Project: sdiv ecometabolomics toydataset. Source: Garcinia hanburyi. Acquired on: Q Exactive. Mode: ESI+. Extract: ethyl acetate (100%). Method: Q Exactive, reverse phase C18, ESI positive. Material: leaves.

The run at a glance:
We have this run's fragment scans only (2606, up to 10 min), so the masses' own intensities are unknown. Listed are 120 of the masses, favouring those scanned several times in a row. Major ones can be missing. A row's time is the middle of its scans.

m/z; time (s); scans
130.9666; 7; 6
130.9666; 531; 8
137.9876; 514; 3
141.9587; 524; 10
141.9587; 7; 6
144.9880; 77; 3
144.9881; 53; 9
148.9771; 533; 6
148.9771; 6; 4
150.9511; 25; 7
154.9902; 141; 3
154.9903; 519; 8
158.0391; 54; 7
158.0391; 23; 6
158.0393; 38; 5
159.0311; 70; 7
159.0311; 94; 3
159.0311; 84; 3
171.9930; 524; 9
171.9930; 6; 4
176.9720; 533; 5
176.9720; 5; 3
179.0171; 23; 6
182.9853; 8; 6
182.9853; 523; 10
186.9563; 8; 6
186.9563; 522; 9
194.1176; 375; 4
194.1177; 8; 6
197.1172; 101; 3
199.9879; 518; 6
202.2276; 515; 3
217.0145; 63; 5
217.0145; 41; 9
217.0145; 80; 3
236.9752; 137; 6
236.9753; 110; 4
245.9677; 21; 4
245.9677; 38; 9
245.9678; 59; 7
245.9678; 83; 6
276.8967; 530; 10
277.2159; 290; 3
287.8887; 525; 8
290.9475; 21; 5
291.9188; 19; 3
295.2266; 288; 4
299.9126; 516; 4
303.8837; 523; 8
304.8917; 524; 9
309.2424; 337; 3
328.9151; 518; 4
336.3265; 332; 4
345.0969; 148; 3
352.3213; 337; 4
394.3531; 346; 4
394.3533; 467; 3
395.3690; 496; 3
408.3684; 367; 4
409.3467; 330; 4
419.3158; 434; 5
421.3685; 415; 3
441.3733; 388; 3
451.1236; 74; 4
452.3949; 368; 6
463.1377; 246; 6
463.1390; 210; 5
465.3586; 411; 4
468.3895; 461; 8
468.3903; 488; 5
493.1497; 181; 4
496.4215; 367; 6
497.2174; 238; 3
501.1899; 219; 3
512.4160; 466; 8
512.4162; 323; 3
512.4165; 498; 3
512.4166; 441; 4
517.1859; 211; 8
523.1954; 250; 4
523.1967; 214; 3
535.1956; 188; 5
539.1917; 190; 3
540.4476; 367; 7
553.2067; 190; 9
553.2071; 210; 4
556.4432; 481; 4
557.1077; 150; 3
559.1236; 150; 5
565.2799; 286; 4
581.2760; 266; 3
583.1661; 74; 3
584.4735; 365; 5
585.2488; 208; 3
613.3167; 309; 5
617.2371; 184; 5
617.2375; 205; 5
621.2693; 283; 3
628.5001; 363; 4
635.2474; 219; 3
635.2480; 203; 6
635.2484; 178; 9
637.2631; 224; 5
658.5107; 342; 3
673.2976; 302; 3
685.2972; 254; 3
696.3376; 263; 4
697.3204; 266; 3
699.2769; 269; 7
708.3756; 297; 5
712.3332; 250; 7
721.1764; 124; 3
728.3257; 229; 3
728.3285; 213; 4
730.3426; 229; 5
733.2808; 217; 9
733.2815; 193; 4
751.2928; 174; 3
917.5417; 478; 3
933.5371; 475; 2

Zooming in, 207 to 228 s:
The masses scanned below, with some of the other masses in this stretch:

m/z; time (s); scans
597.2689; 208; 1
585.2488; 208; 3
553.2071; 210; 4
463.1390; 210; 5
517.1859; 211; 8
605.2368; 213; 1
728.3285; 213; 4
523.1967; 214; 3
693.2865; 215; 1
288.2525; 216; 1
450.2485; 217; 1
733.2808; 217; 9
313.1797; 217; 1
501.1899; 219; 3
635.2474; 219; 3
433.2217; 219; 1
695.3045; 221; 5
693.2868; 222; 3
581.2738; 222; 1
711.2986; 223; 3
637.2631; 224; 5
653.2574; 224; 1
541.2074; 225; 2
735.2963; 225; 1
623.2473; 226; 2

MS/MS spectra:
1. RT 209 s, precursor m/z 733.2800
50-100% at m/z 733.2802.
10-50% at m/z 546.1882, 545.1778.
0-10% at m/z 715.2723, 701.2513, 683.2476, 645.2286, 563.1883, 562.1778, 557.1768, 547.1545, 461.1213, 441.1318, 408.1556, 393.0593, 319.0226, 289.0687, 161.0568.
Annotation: Ion C36H43F2N2O12+; neutral C36H42F2N2O12, RDBE 16; structure open.
Fragment ions: 733.2802 = C36H43F2N2O12+ precursor | 715.2723 = C36H41F2N2O11+ | 701.2513 = C35H39F2N2O11+ | 683.2476 = C36H40FO12+ | 161.0568 = C5H9N2O4+

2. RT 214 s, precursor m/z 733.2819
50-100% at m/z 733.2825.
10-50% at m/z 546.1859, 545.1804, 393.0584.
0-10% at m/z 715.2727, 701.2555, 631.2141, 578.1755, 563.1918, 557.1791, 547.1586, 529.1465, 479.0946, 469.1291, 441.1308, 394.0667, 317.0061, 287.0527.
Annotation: Losses from the precursor: H2O to 715.2727, CH4O to 701.2555. Ranked ion formulas (unconfirmed): C35H45N2O15+ 0.47. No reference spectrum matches.

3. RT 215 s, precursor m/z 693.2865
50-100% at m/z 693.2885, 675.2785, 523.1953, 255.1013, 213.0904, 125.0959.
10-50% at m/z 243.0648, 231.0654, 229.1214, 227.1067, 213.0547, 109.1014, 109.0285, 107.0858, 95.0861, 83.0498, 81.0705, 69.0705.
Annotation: Losses from the precursor: H2O to 675.2785. Ranked ion formulas (unconfirmed): C36H44F3O10+ 0.63; C36H46NaO12+ 0.33. If right, neutral C36H43F3O10, [M+H]+. Assuming C36H44F3O10+: peaks explained: 675.2785 C36H42F3O9+, 255.1013 C16H15O3+, 231.0654 C13H11O4+, 229.1214 C13H16F3+, 227.1067 C15H15O2+, 213.0904 C14H13O2+, 213.0547 C13H9O3+, 125.0959 C8H13O+, 109.1014 C8H13+, 109.0285 C6H5O2+, 107.0858 C8H11+, 95.0861 C7H11+, 83.0498 C5H7O+, 81.0705 C6H9+, 69.0705 C5H9+. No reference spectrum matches.

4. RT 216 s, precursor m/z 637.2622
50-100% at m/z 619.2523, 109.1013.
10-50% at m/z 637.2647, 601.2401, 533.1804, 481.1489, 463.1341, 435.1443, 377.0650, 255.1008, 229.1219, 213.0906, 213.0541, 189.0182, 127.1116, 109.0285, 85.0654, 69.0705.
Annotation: Tentative composition C35H41O11+.
Fragment ions: 637.2647 = C35H41O11+ precursor | 619.2523 = C35H39O10+ | 533.1804 = C30H29O9+ | 481.1489 = C26H25O9+ | 435.1443 = C25H23O7+ | 377.0650 = C21H13O7+ | 255.1008 = C16H15O3+ | 229.1219 = C15H17O2+ | 213.0906 = C14H13O2+ | 213.0541 = C13H9O3+ | 127.1116 = C8H15O+ | 109.1013 = C8H13+ | 109.0285 = C6H5O2+ | 85.0654 = C5H9O+ | 69.0705 = C5H9+

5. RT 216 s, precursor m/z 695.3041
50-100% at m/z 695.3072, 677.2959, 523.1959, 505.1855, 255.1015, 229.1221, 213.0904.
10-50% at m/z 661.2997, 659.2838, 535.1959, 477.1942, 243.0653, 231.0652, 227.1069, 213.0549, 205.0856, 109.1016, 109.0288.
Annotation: Losses from the precursor: H2O to 677.2959, 2 H2O to 659.2838. Ranked ion formulas (unconfirmed): C36H48NaO12+ 0.56; C38H47O12+ 0.37. If right, neutral C36H48O12, [M+Na]+. Assuming C36H48NaO12+: peaks explained: 677.2959 C36H46NaO11+, 535.1959 C28H32NaO9+, 505.1855 C27H30NaO8+, 255.1015 C16H15O3+, 243.0653 C14H11O4+, 231.0652 C13H11O4+, 229.1221 C15H17O2+, 227.1069 C15H15O2+, 213.0904 C14H13O2+, 213.0549 C13H9O3+, 205.0856 C12H13O3+, 109.1016 C8H13+, 109.0288 C6H5O2+. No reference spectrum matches.

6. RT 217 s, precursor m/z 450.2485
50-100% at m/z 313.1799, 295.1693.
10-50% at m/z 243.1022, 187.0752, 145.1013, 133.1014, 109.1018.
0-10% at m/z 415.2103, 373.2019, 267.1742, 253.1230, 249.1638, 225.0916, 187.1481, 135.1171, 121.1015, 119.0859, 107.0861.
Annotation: C24H36NO7+; most likely C24H32O7 as [M+NH4]+. No structure assigned.
Candidates for C24H32O7 [M+NH4]+, with the chance of each: Gelomulide O, CC(=O)OC1CC(OC(C)=O)C2(C)C(CCC34OC3C3=C(C)C(=O)OC3CC42)C1(C)C (49%) | CC(=O)OC1CC23OC2C2=C(C)C(=O)OC2CC3C2(C)CCC(OC(C)=O)C(C)(C)C12 (9%) | CC(=O)OC1CC2C3(C)CC3CCC2(C)C2CC3OC(=O)C(C)=C3C(OC(C)=O)C12O (4%) | CC(=O)OC1C2OC(=O)C(C)=C2C2OC23CCC2C(C)(C)C(OC(C)=O)CCC2(C)C13 (in silico) (3%) | none of these (35%)
Fragment ions: 415.2103 = C24H31O6+ | 373.2019 = C22H29O5+ | 313.1799 = C20H25O3+ | 267.1742 = C19H23O+ | 243.1022 = C15H15O3+ | 225.0916 = C15H13O2+ | 187.1481 = C14H19+ | 187.0752 = C12H11O2+ | 145.1013 = C11H13+ | 135.1171 = C10H15+ | 133.1014 = C10H13+ | 121.1015 = C9H13+ | 119.0859 = C9H11+ | 109.1018 = C8H13+ | 107.0861 = C8H11+

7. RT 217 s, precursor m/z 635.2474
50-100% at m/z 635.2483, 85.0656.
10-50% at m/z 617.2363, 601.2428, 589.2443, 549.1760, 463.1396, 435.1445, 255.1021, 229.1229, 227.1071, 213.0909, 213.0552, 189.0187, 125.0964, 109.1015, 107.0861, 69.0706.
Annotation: Losses from the precursor: H2O to 617.2363, CH2O2 to 589.2443. Small ions: 109.1015 C8H13+, 107.0861 C8H11+, 85.0656 C5H9O+, 69.0706 C5H9+. Ranked ion formulas (unconfirmed): C35H39O11+ 0.48; C28H44O14P+ 0.36; C33H40NaO11+ 0.13. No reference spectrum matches.

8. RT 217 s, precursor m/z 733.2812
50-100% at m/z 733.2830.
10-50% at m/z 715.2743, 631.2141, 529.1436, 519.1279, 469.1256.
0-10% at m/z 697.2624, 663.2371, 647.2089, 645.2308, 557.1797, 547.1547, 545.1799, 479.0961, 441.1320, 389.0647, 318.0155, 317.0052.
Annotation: Losses from the precursor: H2O to 715.2743, 2 H2O to 697.2624. Ranked ion formulas (unconfirmed): C35H45N2O15+ 0.47. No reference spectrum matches.

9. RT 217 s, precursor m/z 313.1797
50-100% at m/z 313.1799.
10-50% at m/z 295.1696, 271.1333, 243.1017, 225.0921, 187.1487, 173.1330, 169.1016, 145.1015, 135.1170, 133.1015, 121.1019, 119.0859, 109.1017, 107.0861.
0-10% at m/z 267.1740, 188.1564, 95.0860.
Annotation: The ion is C20H25O3+.
Fragment ions: 313.1799 = C20H25O3+ precursor | 295.1696 = C20H23O2+ | 271.1333 = C17H19O3+ | 267.1740 = C19H23O+ | 243.1017 = C15H15O3+ | 225.0921 = C15H13O2+ | 188.1564 = C14H20+• | 187.1487 = C14H19+ | 173.1330 = C13H17+ | 169.1016 = C13H13+ | 145.1015 = C11H13+ | 135.1170 = C10H15+ | 133.1015 = C10H13+ | 121.1019 = C9H13+ | 119.0859 = C9H11+ | 109.1017 = C8H13+ | 107.0861 = C8H11+ | 95.0860 = C7H11+

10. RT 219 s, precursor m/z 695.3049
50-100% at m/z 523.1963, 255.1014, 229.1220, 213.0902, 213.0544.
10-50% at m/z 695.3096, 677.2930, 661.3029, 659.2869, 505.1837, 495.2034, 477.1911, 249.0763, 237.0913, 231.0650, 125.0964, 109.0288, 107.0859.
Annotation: Tentative composition C38H47O12+. This ion alone may not settle the call.
Fragment ions: 695.3096 = C38H47O12+ precursor | 659.2869 = C38H43O10+ | 523.1963 = C29H31O9+ | 495.2034 = C28H31O8+ | 477.1911 = C28H29O7+ | 255.1014 = C16H15O3+ | 249.0763 = C13H13O5+ | 237.0913 = C16H13O2+ | 231.0650 = C13H11O4+ | 229.1220 = C15H17O2+ | 213.0544 = C13H9O3+ | 125.0964 = C8H13O+ | 109.0288 = C6H5O2+ | 107.0859 = C8H11+

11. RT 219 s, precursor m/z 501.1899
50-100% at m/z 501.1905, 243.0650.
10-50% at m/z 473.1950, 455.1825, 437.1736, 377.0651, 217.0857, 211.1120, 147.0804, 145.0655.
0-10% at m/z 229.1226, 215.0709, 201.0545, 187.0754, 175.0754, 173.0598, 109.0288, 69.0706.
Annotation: Reads as calcium adduct ion (CaC18H38N2O9Cl+).

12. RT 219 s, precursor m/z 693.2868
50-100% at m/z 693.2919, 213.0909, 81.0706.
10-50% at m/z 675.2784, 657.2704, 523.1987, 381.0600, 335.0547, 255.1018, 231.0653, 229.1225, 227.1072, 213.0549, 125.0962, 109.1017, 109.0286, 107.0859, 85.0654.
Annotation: Losses from the precursor: H2O to 675.2784. Ranked ion formulas (unconfirmed): C36H44F3O10+ 0.59; C33H45N2O14+ 0.18; C38H45O12+ 0.17. If right, neutral C36H43F3O10, [M+H]+. Assuming C36H44F3O10+: fragment formulas: 675.2784 C36H42F3O9+, 657.2704 C36H40F3O8+, 255.1018 C16H15O3+, 231.0653 C13H11O4+, 229.1225 C15H17O2+, 213.0909 C14H13O2+, 213.0549 C13H9O3+, 125.0962 C8H13O+, 109.1017 C8H13+, 109.0286 C6H5O2+, 107.0859 C8H11+, 85.0654 C5H9O+, 81.0706 C6H9+. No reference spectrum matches.

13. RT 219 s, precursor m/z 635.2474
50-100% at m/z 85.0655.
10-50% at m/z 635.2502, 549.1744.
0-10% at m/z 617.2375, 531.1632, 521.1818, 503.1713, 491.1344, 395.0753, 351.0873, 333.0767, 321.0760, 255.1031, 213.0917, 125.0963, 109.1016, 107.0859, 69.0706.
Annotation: Ranked ion formulas (unconfirmed): C35H39O11+ 0.76; C33H40NaO11+ 0.15. If right, neutral C35H38O11, [M+H]+. Assuming C35H39O11+: fragment formulas: 617.2375 C35H37O10+, 549.1744 C30H29O10+, 531.1632 C30H27O9+, 503.1713 C29H27O8+, 491.1344 C27H23O9+, 395.0753 C21H15O8+, 351.0873 C20H15O6+, 333.0767 C20H13O5+, 321.0760 C19H13O5+, 255.1031 C16H15O3+, 213.0917 C14H13O2+, 85.0655 C5H9O+, 69.0706 C5H9+. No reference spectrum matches.

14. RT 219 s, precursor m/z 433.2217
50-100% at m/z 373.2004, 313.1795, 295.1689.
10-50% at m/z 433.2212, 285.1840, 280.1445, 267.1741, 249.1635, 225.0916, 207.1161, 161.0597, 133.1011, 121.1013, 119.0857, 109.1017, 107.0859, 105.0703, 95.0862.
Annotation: Elutes with scan 6, and together they fit one molecule, C24H32O7, as [M+NH4]+ there and [M+H]+ here. That would make the ion C24H33O7+.
Candidates for C24H32O7 [M+H]+, with the chance of each: Gelomulide O, CC(=O)OC1CC(OC(C)=O)C2(C)C(CCC34OC3C3=C(C)C(=O)OC3CC42)C1(C)C (7%) | 7-o-acetylpseurata c, C=C1C(=O)C23C(OC(C)=O)CC4C(C)(C)C(OC(C)=O)CCC4(C)C2CC(=O)C1C3O (5%) | none of these (88%)
Fragment ions: 433.2212 = C24H33O7+ precursor | 373.2004 = C22H29O5+ | 313.1795 = C20H25O3+ | 295.1689 = C20H23O2+ | 267.1741 = C19H23O+ | 249.1635 = C19H21+ | 225.0916 = C15H13O2+ | 161.0597 = C10H9O2+ | 133.1011 = C10H13+ | 121.1013 = C9H13+ | 119.0857 = C9H11+ | 109.1017 = C8H13+ | 107.0859 = C8H11+ | 105.0703 = C8H9+ | 95.0862 = C7H11+

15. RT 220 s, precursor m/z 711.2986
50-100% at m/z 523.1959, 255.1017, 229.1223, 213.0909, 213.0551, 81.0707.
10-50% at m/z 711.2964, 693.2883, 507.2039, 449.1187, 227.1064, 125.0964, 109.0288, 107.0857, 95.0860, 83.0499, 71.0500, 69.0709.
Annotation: Losses from the precursor: H2O to 693.2883. Small ions: 109.0288 C6H5O2+, 107.0857 C8H11+, 95.0860 C7H11+, 83.0499 C5H7O+, 81.0707 C6H9+, 71.0500 C4H7O+, 69.0709 C5H9+. No formula scored well. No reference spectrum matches.

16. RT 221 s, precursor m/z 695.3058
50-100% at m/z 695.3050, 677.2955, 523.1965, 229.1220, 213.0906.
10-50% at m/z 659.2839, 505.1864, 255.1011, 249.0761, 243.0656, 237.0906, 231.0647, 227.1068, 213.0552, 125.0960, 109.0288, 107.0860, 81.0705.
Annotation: Tentative composition C38H47O12+. This ion alone may not settle the call.
Fragment ions: 695.3050 = C38H47O12+ precursor | 677.2955 = C38H45O11+ | 659.2839 = C38H43O10+ | 523.1965 = C29H31O9+ | 505.1864 = C29H29O8+ | 255.1011 = C16H15O3+ | 249.0761 = C13H13O5+ | 243.0656 = C14H11O4+ | 237.0906 = C16H13O2+ | 231.0647 = C13H11O4+ | 229.1220 = C15H17O2+ | 227.1068 = C15H15O2+ | 213.0906 = C14H13O2+ | 213.0552 = C13H9O3+ | 125.0960 = C8H13O+ | 109.0288 = C6H5O2+ | 107.0860 = C8H11+ | 81.0705 = C6H9+

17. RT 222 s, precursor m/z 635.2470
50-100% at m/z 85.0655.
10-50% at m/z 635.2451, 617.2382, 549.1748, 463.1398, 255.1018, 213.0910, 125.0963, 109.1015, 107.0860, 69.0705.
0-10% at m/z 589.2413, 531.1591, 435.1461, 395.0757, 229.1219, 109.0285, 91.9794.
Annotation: Losses from the precursor: H2O to 617.2382. Ranked ion formulas (unconfirmed): C35H39O11+ 0.55; C33H40NaO11+ 0.35. If right, neutral C35H38O11, [M+H]+. Assuming C35H39O11+: assigned product ions: 617.2382 C35H37O10+, 589.2413 C34H37O9+, 549.1748 C30H29O10+, 463.1398 C26H23O8+, 435.1461 C25H23O7+, 395.0757 C21H15O8+, 255.1018 C16H15O3+, 229.1219 C15H17O2+, 213.0910 C14H13O2+, 125.0963 C8H13O+, 109.1015 C8H13+, 109.0285 C6H5O2+, 107.0860 C8H11+, 85.0655 C5H9O+, 69.0705 C5H9+. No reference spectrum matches.

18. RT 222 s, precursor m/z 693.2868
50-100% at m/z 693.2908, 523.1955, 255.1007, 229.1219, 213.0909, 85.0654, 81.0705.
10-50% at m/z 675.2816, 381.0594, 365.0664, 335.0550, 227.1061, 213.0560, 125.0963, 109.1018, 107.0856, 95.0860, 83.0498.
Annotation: Small ions: 109.1018 C8H13+, 107.0856 C8H11+, 95.0860 C7H11+, 85.0654 C5H9O+, 83.0498 C5H7O+, 81.0705 C6H9+. Ranked ion formulas (unconfirmed): C36H46NaO12+ 0.14; C33H45N2O14+ 0.09. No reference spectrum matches.

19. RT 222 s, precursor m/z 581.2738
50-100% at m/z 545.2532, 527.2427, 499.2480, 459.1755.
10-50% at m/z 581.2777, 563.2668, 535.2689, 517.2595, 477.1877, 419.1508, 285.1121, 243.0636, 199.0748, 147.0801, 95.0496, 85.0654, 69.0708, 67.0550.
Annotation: C33H41O9+; most likely C33H40O9 as [M+H]+. No structure assigned.
Fragment ions: 581.2777 = C33H41O9+ precursor | 563.2668 = C33H39O8+ | 545.2532 = C33H37O7+ | 535.2689 = C32H39O7+ | 527.2427 = C33H35O6+ | 517.2595 = C32H37O6+ | 499.2480 = C32H35O5+ | 419.1508 = C25H23O6+ | 285.1121 = C17H17O4+ | 199.0748 = C13H11O2+ | 147.0801 = C10H11O+ | 95.0496 = C6H7O+ | 85.0654 = C5H9O+ | 69.0708 = C5H9+ | 67.0550 = C5H7+

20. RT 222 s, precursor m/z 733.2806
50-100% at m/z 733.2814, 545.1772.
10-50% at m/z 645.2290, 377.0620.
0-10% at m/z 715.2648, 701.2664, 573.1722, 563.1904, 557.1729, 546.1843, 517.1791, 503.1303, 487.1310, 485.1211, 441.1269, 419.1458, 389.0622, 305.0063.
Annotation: Ranked ion formulas (unconfirmed): C35H45N2O15+ 0.10. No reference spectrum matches.

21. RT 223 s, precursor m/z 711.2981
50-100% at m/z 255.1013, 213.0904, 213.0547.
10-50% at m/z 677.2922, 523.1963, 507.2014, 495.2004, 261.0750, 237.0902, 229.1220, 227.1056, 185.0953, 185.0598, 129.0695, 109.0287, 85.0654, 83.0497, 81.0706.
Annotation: Small ions: 129.0695 C10H9+, 85.0654 C5H9O+, 83.0497 C5H7O+, 81.0706 C6H9+. Ranked ion formulas (unconfirmed): C36H48NaO13+ 0.11. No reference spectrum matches.

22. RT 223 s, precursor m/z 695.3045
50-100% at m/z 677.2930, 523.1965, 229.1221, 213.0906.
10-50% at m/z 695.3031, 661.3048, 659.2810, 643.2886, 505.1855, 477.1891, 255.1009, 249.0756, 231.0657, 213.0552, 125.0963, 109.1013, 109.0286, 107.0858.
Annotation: Tentative composition C38H47O12+. This ion alone may not settle the call.
Fragment ions: 695.3031 = C38H47O12+ precursor | 523.1965 = C29H31O9+ | 505.1855 = C29H29O8+ | 255.1009 = C16H15O3+ | 249.0756 = C13H13O5+ | 231.0657 = C13H11O4+ | 229.1221 = C15H17O2+ | 213.0906 = C14H13O2+ | 213.0552 = C13H9O3+ | 125.0963 = C8H13O+ | 109.1013 = C8H13+ | 109.0286 = C6H5O2+ | 107.0858 = C8H11+

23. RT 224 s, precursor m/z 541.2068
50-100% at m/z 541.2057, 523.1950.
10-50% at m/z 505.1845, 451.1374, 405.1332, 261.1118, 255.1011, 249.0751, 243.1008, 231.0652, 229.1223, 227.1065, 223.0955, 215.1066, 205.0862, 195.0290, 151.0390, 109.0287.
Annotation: Tentative composition C29H33O10+.
Fragment ions: 541.2057 = C29H33O10+ precursor | 523.1950 = C29H31O9+ | 505.1845 = C29H29O8+ | 451.1374 = C25H23O8+ | 405.1332 = C24H21O6+ | 261.1118 = C15H17O4+ | 255.1011 = C16H15O3+ | 249.0751 = C13H13O5+ | 243.1008 = C15H15O3+ | 231.0652 = C13H11O4+ | 229.1223 = C15H17O2+ | 227.1065 = C15H15O2+ | 215.1066 = C14H15O2+ | 205.0862 = C12H13O3+ | 195.0290 = C9H7O5+ | 151.0390 = C8H7O3+ | 109.0287 = C6H5O2+

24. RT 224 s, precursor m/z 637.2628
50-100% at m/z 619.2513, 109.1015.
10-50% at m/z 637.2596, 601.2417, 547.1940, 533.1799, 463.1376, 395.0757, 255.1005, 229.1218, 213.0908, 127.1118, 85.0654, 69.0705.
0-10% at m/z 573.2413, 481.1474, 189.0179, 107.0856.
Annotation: Tentative composition C35H41O11+.
Fragment ions: 637.2596 = C35H41O11+ precursor | 601.2417 = C35H37O9+ | 533.1799 = C30H29O9+ | 463.1376 = C26H23O8+ | 395.0757 = C21H15O8+ | 229.1218 = C15H17O2+ | 213.0908 = C14H13O2+ | 127.1118 = C8H15O+ | 109.1015 = C8H13+ | 107.0856 = C8H11+ | 85.0654 = C5H9O+ | 69.0705 = C5H9+

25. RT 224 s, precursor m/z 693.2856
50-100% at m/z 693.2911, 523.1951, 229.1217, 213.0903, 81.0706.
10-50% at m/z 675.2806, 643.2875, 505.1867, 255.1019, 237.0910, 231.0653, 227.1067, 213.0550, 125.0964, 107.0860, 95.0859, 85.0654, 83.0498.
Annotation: Small ions: 107.0860 C8H11+, 95.0859 C7H11+, 85.0654 C5H9O+, 83.0498 C5H7O+, 81.0706 C6H9+. Ranked ion formulas (unconfirmed): C36H46NaO12+ 0.10. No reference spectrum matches.

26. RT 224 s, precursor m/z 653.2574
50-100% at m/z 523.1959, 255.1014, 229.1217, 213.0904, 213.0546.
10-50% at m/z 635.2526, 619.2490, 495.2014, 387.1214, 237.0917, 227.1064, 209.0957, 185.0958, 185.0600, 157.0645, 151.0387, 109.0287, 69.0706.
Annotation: Small ions: 69.0706 C5H9+. Ranked ion formulas (unconfirmed): C35H41O12+ 0.20. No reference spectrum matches.

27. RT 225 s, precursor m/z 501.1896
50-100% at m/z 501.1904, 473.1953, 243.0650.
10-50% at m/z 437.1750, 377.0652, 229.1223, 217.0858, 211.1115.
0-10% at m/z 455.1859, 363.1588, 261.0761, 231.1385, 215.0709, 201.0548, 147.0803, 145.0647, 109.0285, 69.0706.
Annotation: Reads as calcium adduct ion (CaC18H38N2O9Cl+).

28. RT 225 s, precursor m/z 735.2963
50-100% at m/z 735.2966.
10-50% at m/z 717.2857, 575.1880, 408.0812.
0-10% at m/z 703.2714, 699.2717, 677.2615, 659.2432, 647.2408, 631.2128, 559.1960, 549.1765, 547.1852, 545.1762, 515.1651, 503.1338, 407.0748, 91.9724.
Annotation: Losses from the precursor: H2O to 717.2857, CH4O to 703.2714. No formula scored well. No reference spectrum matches.

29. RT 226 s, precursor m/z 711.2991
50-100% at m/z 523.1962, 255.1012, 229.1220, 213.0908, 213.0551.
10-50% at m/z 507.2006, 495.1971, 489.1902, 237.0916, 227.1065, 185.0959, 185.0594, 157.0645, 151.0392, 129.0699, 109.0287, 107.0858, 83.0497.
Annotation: Small ions: 129.0699 C10H9+, 107.0858 C8H11+, 83.0497 C5H7O+. Ranked ion formulas (unconfirmed): C38H47O13+ 0.12; C36H48NaO13+ 0.10. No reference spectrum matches.

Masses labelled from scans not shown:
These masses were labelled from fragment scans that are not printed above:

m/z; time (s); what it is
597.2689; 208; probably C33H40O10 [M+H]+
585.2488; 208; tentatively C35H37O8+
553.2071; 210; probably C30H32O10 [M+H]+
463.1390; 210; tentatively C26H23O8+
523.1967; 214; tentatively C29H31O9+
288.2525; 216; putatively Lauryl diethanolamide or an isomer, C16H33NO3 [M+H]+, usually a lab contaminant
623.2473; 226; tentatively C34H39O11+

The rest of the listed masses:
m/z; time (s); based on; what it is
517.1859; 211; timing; probably [M+H-2H2O]+ of the molecule that gives 553.2071 (C30H32O10)
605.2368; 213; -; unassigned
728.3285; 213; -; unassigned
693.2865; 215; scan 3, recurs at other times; unassigned (perhaps background, or a peak's tail)
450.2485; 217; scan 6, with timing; probably [M+NH4]+ of the molecule that gives 433.2217 (C24H32O7)
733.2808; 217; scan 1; C36H43F2N2O12+
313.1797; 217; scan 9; C20H25O3+
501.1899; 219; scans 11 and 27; probably a calcium adduct ion
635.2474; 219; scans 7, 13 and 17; unassigned
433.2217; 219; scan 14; probably C24H32O7 [M+H]+
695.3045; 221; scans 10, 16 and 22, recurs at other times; tentatively C38H47O12+ (perhaps background, or a peak's tail)
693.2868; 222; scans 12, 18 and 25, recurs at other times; unassigned (perhaps background, or a peak's tail)
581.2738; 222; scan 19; probably C33H40O9 [M+H]+
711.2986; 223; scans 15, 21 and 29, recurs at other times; unassigned (perhaps background, or a peak's tail)
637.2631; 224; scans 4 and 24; tentatively C35H41O11+
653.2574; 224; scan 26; unassigned
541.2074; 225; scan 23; tentatively C29H33O10+
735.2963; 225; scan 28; unassigned

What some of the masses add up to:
- At 210 s, 2 masses probably come from one molecule, C30H32O10: 553.2071 [M+H]+ and 517.1859 [M+H-2H2O]+.
- At 219 s, 2 masses probably come from one molecule, C24H32O7: 433.2217 [M+H]+ and 450.2485 [M+NH4]+.